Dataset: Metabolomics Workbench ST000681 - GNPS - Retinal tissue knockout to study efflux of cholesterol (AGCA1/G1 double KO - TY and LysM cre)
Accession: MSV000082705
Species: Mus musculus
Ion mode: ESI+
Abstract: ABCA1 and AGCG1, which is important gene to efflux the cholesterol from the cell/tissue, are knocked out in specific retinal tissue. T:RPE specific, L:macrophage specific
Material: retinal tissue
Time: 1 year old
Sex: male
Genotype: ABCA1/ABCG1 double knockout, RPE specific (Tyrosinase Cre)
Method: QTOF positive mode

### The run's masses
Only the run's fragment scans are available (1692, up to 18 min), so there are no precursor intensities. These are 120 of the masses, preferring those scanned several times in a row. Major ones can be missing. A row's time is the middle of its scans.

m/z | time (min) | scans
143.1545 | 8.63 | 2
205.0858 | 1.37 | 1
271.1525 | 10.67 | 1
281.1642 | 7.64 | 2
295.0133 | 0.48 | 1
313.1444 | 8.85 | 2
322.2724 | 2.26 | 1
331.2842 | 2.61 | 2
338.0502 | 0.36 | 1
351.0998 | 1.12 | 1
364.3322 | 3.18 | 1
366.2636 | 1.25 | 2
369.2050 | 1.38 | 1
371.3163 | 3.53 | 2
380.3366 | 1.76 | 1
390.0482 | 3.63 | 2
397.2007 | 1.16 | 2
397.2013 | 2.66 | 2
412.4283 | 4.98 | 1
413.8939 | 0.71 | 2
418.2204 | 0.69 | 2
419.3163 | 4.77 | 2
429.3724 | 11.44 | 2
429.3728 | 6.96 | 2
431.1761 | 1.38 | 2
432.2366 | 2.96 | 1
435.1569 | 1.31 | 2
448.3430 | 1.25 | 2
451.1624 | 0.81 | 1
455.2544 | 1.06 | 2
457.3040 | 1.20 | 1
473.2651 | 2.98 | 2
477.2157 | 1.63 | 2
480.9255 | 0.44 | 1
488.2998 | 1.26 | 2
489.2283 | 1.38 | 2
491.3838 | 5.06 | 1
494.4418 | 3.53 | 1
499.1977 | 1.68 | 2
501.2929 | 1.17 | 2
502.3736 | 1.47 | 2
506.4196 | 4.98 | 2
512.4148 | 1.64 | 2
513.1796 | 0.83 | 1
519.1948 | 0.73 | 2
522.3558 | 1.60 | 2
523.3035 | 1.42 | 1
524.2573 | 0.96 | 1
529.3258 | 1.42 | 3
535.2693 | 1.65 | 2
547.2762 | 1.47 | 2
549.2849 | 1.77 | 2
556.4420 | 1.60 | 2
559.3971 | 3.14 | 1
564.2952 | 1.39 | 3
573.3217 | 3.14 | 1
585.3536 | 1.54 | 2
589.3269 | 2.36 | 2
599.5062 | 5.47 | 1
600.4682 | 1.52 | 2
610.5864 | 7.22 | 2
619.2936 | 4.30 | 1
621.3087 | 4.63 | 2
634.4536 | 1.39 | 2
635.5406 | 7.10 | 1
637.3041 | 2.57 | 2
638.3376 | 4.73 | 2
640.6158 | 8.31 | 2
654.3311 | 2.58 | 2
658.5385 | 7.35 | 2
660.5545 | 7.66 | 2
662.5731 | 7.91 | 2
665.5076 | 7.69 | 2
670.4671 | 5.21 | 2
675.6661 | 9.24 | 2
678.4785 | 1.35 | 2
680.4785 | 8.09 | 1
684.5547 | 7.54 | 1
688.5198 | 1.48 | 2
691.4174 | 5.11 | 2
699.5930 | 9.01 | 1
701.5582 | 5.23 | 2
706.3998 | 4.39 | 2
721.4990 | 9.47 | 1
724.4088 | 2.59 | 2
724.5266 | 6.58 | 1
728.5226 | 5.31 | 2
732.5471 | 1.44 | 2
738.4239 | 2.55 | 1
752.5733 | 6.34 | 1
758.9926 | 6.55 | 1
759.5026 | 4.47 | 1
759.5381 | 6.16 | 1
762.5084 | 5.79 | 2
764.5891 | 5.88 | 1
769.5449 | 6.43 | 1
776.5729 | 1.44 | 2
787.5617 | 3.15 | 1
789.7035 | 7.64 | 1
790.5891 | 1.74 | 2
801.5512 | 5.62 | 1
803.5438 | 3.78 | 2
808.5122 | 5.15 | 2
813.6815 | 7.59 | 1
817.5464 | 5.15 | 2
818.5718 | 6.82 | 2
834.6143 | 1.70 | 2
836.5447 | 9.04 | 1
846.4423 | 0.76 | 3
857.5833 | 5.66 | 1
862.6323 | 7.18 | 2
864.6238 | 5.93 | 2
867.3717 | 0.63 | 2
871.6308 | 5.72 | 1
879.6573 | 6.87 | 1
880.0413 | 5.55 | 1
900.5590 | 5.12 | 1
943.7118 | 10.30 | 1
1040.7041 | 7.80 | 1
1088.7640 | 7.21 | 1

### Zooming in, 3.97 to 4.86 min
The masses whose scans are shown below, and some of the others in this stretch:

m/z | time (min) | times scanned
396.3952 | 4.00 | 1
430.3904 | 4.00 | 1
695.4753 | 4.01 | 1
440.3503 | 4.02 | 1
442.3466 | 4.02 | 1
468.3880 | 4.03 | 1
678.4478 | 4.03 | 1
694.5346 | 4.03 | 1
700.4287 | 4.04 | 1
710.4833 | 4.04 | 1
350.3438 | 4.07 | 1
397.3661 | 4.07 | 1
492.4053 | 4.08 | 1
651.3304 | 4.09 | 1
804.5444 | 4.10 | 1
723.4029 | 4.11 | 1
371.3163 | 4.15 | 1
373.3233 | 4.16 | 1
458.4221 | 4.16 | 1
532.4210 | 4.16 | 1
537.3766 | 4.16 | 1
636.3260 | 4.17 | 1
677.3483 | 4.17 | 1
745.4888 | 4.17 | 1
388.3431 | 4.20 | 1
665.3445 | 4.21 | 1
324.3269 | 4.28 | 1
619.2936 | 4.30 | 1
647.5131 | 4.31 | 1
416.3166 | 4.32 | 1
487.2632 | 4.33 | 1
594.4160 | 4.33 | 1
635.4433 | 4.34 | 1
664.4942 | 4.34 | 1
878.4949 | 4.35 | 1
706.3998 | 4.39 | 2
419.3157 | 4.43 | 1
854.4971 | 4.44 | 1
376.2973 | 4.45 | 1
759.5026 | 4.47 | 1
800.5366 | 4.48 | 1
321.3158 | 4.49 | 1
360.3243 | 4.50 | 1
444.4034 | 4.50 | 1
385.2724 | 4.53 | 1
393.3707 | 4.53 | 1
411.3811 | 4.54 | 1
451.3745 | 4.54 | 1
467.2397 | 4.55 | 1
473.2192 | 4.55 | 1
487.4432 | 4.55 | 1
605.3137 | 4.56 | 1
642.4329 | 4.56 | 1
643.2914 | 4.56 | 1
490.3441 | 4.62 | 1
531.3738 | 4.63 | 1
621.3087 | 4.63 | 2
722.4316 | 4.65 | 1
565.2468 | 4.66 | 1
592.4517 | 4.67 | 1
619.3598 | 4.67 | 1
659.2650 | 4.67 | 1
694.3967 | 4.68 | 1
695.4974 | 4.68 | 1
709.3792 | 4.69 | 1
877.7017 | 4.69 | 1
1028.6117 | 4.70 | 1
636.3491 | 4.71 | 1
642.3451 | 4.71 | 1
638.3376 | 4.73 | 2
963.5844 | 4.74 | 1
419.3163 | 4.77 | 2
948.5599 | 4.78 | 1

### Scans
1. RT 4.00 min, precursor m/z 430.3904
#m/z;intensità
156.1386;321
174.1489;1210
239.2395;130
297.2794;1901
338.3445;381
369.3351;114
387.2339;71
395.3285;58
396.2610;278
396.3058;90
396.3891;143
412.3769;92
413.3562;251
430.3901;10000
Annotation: Composition C25H52NO4+; not identified further. Likely class: Fatty Acyls.
Peaks:
  156.1386 C9H18NO+
  174.1489 C9H20NO2+
  239.2395 C16H31O+
  297.2794 C19H37O2+
  338.3445 C22H44NO+
  369.3351 C23H45O3+
  412.3769 C25H50NO3+
  430.3901 C25H52NO4+ precursor

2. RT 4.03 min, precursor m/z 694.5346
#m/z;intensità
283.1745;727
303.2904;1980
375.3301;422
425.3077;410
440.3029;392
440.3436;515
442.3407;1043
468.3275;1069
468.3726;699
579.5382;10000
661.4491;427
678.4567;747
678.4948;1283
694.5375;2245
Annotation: Best ion formula, uncertain: C37H77NO8P+. This scan alone may not settle the call.

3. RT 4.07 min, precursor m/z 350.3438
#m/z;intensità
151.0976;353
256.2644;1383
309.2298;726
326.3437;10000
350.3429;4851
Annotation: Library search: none. Tentative formulas, best first: C23H44NO+, score 0.65. The first would be C23H43NO as [M+H]+.

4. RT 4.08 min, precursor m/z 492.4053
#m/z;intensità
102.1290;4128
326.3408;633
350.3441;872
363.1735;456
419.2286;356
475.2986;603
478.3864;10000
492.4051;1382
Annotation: Best ion formula, uncertain: C30H54NO4+.
Peaks:
  102.1290 C6H16N+
  326.3408 C21H44NO+
  350.3441 C23H44NO+
  478.3864 C29H52NO4+
  492.4051 C30H54NO4+ precursor

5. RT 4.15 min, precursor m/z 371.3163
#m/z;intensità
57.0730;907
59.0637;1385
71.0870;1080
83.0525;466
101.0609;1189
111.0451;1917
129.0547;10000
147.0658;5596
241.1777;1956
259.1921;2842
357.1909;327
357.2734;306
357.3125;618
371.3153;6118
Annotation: Composition C22H43O4+; not identified further. Likely class: Fatty Acyls.
Peaks:
  71.0870 C5H11+
  101.0609 C5H9O2+
  111.0451 C6H7O2+
  129.0547 C6H9O3+
  147.0658 C6H11O4+
  259.1921 C14H27O4+
  371.3153 C22H43O4+ precursor

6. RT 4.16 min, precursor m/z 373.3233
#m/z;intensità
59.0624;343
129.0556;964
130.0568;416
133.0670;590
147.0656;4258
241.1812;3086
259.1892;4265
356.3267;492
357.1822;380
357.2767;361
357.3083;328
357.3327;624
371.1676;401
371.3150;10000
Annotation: Best ion formula, uncertain: C22H43O4+. What was isolated is the M+2 isotope of that ion.

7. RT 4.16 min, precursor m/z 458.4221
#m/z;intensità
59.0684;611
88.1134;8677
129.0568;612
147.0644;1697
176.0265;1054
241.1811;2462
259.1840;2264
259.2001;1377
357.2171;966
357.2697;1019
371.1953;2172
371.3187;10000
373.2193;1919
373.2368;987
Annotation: Best ion formula, uncertain: C27H56NO4+. This scan alone may not settle the call.
Peaks:
  147.0644 C6H11O4+
  241.1811 C14H25O3+
  371.3187 C22H43O4+

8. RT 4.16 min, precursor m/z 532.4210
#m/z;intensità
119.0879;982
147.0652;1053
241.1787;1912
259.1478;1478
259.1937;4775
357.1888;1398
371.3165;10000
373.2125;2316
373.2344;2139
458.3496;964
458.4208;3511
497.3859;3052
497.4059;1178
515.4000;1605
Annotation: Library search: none. Tentative formulas, best first: C29H58NO7+, score 0.46. Precursor loses H2O + NH3 to 497.3859, C2H2O3 to 458.4208.

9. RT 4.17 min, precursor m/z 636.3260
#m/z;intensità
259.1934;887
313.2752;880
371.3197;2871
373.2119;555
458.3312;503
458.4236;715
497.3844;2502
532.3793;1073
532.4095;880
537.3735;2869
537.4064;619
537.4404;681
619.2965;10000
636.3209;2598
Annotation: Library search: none. Tentative formulas, best first: C34H51N3NaO3S2+, score 0.08.

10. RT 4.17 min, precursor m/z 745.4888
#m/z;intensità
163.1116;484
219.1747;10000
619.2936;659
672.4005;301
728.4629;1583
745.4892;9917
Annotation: Tentatively CC(C)(C)c1cc(Cn2c(=O)n(Cc3cc(C(C)(C)C)c(O)c(C(C)(C)C)c3)c(=O)n(Cc3cc(C(C)(C)C)c(O)c(C(C)(C)C)c3)c2=O)ccc1O (C44H61N3O6, [M+NH4]+). Likely class: Benzene and substituted derivatives.
Peaks:
  163.1116 C11H15O+
  219.1747 C15H23O+
  728.4629 C44H62N3O6+
  745.4892 C44H65N4O6+ precursor
Candidates for C44H61N3O6 [M+NH4]+, with the chance of each:
  CC(C)(C)c1cc(Cn2c(=O)n(Cc3cc(C(C)(C)C)c(O)c(C(C)(C)C)c3)c(=O)n(Cc3cc(C(C)(C)C)c(O)c(C(C)(C)C)c3)c2=O)ccc1O, p=0.67
  none of these, p=0.33

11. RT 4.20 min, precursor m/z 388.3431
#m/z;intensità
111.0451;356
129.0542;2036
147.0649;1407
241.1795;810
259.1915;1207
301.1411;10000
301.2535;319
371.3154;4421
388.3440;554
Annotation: Likely formula C22H42O4 ([M+NH4]+, ion C22H46NO4+). Much of the strong signal is not assigned to this ion.

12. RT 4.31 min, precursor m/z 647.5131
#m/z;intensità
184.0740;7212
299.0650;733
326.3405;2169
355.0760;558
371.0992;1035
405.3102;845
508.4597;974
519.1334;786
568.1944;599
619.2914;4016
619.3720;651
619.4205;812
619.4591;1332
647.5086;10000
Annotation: Level 3: SM 30:1;O2 | C35H71N2O6P | [M+H]+.
Peaks:
  184.0740 C5H15NO4P+
  326.3405 C21H44NO+
  647.5086 C35H72N2O6P+ precursor

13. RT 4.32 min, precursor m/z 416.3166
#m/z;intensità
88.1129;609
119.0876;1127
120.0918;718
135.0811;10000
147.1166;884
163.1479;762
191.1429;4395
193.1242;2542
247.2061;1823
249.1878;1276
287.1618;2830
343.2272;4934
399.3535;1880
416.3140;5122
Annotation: Composition C26H42NO3+; not identified further. Likely class: Benzene and substituted derivatives.
Peaks:
  135.0811 C9H11O+
  147.1166 C11H15+
  163.1479 C12H19+
  191.1429 C13H19O+
  193.1242 C12H17O2+
  247.2061 C17H27O+
  249.1878 C16H25O2+
  343.2272 C22H31O3+
  416.3140 C26H42NO3+ precursor
Candidates for C26H38O3 [M+NH4]+, with the chance of each:
  CC(C)(C)c1ccc(OCCCOCCCOc2ccc(C(C)(C)C)cc2)cc1 (in silico), p=0.11
  none of these, p=0.89

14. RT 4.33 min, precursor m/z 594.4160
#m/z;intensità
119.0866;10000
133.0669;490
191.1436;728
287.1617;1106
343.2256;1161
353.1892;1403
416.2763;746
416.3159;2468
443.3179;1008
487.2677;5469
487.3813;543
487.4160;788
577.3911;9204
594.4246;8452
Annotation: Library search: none. Formula: undetermined. Precursor loses NH3 to 577.3911. Small ions: 119.0866 C9H11+.

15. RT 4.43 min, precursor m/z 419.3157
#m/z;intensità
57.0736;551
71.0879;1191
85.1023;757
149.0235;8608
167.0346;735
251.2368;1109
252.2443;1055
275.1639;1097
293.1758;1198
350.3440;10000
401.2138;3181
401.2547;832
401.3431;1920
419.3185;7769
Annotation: Composition C26H43O4+; not identified further.

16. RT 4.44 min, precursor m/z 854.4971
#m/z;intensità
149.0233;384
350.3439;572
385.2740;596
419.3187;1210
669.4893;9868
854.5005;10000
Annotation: phosphatidylserine; PS 42:11; C48H72NO10P; [M+H]+. Only the total of carbons and double bonds is known.
Peaks:
  350.3439 C23H44NO+
  419.3187 C26H43O4+
  854.5005 C48H73NO10P+ precursor

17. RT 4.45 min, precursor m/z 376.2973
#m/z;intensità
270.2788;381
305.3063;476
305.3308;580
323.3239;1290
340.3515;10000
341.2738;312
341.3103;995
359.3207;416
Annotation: Best ion formula, uncertain: C22H43KNO+. This ion alone may not settle the call. Much of the strong signal is not assigned to this ion.

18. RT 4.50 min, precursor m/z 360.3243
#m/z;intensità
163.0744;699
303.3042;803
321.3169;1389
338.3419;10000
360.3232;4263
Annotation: Best ion formula, uncertain: C22H43NNaO+. Much of the strong signal is not assigned to this ion.

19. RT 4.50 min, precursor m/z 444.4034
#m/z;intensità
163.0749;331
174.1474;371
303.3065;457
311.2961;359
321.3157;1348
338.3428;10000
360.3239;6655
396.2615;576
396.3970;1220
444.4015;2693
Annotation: Best ion formula, uncertain: C26H54NO4+. This scan alone may not settle the call.
Peaks:
  338.3428 C22H44NO+
  444.4015 C26H54NO4+ precursor

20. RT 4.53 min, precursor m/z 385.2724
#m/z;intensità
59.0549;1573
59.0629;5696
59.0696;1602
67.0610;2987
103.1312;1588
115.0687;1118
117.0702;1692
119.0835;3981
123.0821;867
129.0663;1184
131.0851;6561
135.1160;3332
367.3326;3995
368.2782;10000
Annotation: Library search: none. Formula: undetermined. Small ions: 123.0821 C8H11O+, 117.0702 C9H9+.

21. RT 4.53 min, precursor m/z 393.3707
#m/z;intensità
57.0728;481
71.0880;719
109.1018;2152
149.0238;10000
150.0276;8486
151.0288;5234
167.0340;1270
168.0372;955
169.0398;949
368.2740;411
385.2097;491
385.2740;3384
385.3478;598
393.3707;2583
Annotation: Best ion formula, uncertain: C26H49O2+. This ion alone may not settle the call. Much of the strong signal is not assigned to this ion.

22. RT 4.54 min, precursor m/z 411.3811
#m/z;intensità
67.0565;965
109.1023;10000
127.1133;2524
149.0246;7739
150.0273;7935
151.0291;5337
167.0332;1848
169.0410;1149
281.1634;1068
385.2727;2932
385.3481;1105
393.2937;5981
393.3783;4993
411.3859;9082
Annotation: Likely formula C26H50O3 ([M+H]+, ion C26H51O3+). Much of the strong signal is not assigned to this ion.

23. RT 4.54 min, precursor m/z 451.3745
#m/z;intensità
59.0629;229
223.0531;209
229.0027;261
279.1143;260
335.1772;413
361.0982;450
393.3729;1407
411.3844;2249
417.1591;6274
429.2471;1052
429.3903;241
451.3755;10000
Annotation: Best ion formula, uncertain: C26H52NaO4+. This ion alone may not settle the call.

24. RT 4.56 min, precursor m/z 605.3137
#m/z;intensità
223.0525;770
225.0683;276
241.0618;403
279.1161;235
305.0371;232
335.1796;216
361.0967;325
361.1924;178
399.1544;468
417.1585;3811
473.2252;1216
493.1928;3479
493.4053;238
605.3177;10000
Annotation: Likely formula C33H50O6P2 ([M+H]+, ion C33H51O6P2+).
Peaks:
  223.0525 C11H12O3P+
  225.0683 C11H14O3P+
  335.1796 C19H28O3P+
  361.0967 C15H23O6P2+
  417.1585 C19H31O6P2+
  493.1928 C25H35O6P2+
  605.3177 C33H51O6P2+ precursor

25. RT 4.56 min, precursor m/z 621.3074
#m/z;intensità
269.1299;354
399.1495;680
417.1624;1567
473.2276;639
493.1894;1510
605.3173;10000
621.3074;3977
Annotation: Best ion formula, uncertain: C33H51O7P2+. This scan alone may not settle the call.

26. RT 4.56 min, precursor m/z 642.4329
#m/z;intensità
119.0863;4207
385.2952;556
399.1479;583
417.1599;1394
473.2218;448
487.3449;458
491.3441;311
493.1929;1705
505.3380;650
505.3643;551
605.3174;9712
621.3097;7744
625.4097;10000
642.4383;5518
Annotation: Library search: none. Formula: undetermined. Precursor loses NH3 to 625.4097. Small ions: 119.0863 C9H11+.

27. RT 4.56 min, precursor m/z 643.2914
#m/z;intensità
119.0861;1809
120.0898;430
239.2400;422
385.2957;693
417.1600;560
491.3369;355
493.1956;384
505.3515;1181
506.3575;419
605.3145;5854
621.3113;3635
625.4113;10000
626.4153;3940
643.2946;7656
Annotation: Best ion formula, uncertain: C33H50NaO7P2+. This scan alone may not settle the call. Much of the strong signal is not assigned to this ion.

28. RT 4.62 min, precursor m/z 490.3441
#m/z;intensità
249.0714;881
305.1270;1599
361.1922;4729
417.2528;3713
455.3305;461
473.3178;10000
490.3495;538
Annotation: Best ion formula, uncertain: C29H49NO3P+. Likely class: Benzene and substituted derivatives.
Peaks:
  361.1922 C21H30O3P+
  417.2528 C25H38O3P+
  473.3178 C29H46O3P+
  490.3495 C29H49NO3P+ precursor

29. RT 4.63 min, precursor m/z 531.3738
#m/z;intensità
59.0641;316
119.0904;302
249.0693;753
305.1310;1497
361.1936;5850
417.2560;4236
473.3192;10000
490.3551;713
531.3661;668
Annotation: Best ion formula, uncertain: C31H52N2O3P+. This ion alone may not settle the call.
Peaks:
  305.1310 C17H22O3P+
  361.1936 C21H30O3P+
  417.2560 C25H38O3P+
  473.3192 C29H46O3P+

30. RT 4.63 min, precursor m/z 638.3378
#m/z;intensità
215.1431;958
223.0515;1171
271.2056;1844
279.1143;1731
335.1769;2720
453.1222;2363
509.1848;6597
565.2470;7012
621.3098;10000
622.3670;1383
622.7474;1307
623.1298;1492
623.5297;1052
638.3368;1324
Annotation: Best ion formula, uncertain: C33H54NO7P2+.
Peaks:
  215.1431 C15H19O+
  271.2056 C19H27O+
  453.1222 C21H27O7P2+
  509.1848 C25H35O7P2+
  565.2470 C29H43O7P2+
  621.3098 C33H51O7P2+
  638.3368 C33H54NO7P2+ precursor
Candidates for C33H50O7P2 [M+NH4]+, with the chance of each:
  CC(C)(C)c1ccc(OP2OCC3(CO2)COP(=O)(Oc2ccc(C(C)(C)C)cc2C(C)(C)C)OC3)c(C(C)(C)C)c1, p=0.39
  none of these, p=0.61

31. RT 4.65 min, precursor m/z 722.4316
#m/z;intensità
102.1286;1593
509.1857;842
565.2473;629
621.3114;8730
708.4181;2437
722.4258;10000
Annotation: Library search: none. Tentative formulas, best first: C35H64NO14+, score 0.37. Small ions: 102.1286 C6H16N+.

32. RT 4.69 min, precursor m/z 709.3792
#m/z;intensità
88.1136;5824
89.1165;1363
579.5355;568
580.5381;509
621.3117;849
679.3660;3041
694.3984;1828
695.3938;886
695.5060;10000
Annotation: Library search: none. Formula: undetermined. Precursor loses CH2O to 679.3660. Small ions: 88.1136 C5H14N+.

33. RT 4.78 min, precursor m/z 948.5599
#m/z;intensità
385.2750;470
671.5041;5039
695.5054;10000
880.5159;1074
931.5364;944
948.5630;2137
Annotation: Level 3: PI 42:10 | C51H79O13P | [M+NH4]+.
Peaks:
  931.5364 C51H80O13P+
  948.5630 C51H83NO13P+ precursor

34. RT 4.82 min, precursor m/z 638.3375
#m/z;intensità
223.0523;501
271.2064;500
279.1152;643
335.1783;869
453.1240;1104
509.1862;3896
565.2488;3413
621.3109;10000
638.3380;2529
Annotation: Best ion formula, uncertain: C33H54NO7P2+.
Peaks:
  223.0523 C11H12O3P+
  271.2064 C19H27O+
  453.1240 C21H27O7P2+
  509.1862 C25H35O7P2+
  565.2488 C29H43O7P2+
  621.3109 C33H51O7P2+
  638.3380 C33H54NO7P2+ precursor
Candidates for C33H50O7P2 [M+NH4]+, with the chance of each:
  CC(C)(C)c1ccc(OP2OCC3(CO2)COP(=O)(Oc2ccc(C(C)(C)C)cc2C(C)(C)C)OC3)c(C(C)(C)C)c1, p=0.39
  none of these, p=0.61

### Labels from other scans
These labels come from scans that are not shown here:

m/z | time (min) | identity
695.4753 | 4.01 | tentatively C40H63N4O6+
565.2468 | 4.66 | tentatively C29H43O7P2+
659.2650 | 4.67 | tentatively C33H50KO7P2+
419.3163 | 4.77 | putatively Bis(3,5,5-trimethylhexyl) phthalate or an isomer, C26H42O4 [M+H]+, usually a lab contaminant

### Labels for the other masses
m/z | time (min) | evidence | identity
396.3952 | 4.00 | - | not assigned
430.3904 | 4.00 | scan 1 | C25H52NO4+
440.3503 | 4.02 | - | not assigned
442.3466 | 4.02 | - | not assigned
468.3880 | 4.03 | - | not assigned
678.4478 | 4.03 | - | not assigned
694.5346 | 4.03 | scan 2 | tentatively C37H77NO8P+
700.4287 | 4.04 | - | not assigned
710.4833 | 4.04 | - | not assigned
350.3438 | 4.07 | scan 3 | not assigned
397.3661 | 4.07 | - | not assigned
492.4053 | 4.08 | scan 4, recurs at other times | tentatively C30H54NO4+ (perhaps background, or a peak's tail)
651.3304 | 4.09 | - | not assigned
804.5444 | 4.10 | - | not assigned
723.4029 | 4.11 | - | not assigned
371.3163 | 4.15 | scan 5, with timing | probably [M+H]+ of the molecule that gives 388.3431 (C22H42O4)
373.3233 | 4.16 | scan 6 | perhaps an isotope peak of C22H43O4+
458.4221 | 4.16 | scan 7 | tentatively C27H56NO4+
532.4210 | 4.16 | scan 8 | not assigned
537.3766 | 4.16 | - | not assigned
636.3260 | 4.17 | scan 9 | not assigned
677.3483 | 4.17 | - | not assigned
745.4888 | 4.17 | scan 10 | tentatively CC(C)(C)c1cc(Cn2c(=O)n(Cc3cc(C(C)(C)C)c(O)c(C(C)(C)C)c3)c(=O)n(Cc3cc(C(C)(C)C)c(O)c(C(C)(C)C)c3)c2=O)ccc1O, C44H61N3O6 [M+NH4]+, usually a lab contaminant
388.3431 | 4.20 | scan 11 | probably C22H42O4 [M+NH4]+ (the spectrum may be mixed)
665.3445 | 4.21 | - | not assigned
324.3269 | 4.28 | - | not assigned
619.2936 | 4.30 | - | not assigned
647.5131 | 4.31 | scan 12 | SM 30:1;O2, C35H71N2O6P [M+H]+
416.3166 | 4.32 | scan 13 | C26H42NO3+
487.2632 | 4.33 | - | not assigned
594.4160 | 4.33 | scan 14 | not assigned
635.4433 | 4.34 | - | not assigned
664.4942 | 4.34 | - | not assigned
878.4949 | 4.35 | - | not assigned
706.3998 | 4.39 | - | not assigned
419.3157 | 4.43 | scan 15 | probably C26H43O4+
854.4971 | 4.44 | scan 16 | PS 42:11, C48H72NO10P [M+H]+
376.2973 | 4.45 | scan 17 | tentatively C22H43KNO+ (the spectrum may be mixed)
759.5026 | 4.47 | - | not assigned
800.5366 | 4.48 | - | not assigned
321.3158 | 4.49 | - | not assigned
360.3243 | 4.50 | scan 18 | tentatively C22H43NNaO+ (the spectrum may be mixed)
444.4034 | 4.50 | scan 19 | tentatively C26H54NO4+
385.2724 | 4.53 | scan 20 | not assigned
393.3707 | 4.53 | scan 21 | tentatively C26H49O2+ (the spectrum may be mixed)
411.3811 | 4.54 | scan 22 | probably C26H50O3 [M+H]+ (the spectrum may be mixed)
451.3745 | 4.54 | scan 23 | tentatively C26H52NaO4+
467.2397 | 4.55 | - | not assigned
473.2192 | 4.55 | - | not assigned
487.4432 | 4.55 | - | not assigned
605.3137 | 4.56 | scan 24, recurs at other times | probably C33H50O6P2 [M+H]+ (perhaps background, or a peak's tail)
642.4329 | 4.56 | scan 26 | not assigned
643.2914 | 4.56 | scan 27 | tentatively C33H50NaO7P2+ (the spectrum may be mixed)
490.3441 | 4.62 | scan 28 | tentatively C29H49NO3P+
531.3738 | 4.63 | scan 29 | tentatively C31H52N2O3P+
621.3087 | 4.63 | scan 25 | tentatively C33H51O7P2+
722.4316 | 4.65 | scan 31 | not assigned
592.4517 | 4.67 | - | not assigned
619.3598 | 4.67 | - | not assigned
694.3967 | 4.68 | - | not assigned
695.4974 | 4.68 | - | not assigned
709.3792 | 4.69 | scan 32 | not assigned
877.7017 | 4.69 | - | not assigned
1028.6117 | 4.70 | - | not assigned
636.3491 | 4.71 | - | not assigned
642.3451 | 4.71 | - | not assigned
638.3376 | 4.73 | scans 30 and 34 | tentatively C33H54NO7P2+
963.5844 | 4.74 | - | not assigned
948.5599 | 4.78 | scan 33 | PI 42:10, C51H79O13P [M+NH4]+

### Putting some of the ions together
- At 4.20 min, 2 masses probably come from one molecule, C22H42O4: 388.3431 [M+NH4]+ and 371.3163 [M+H]+.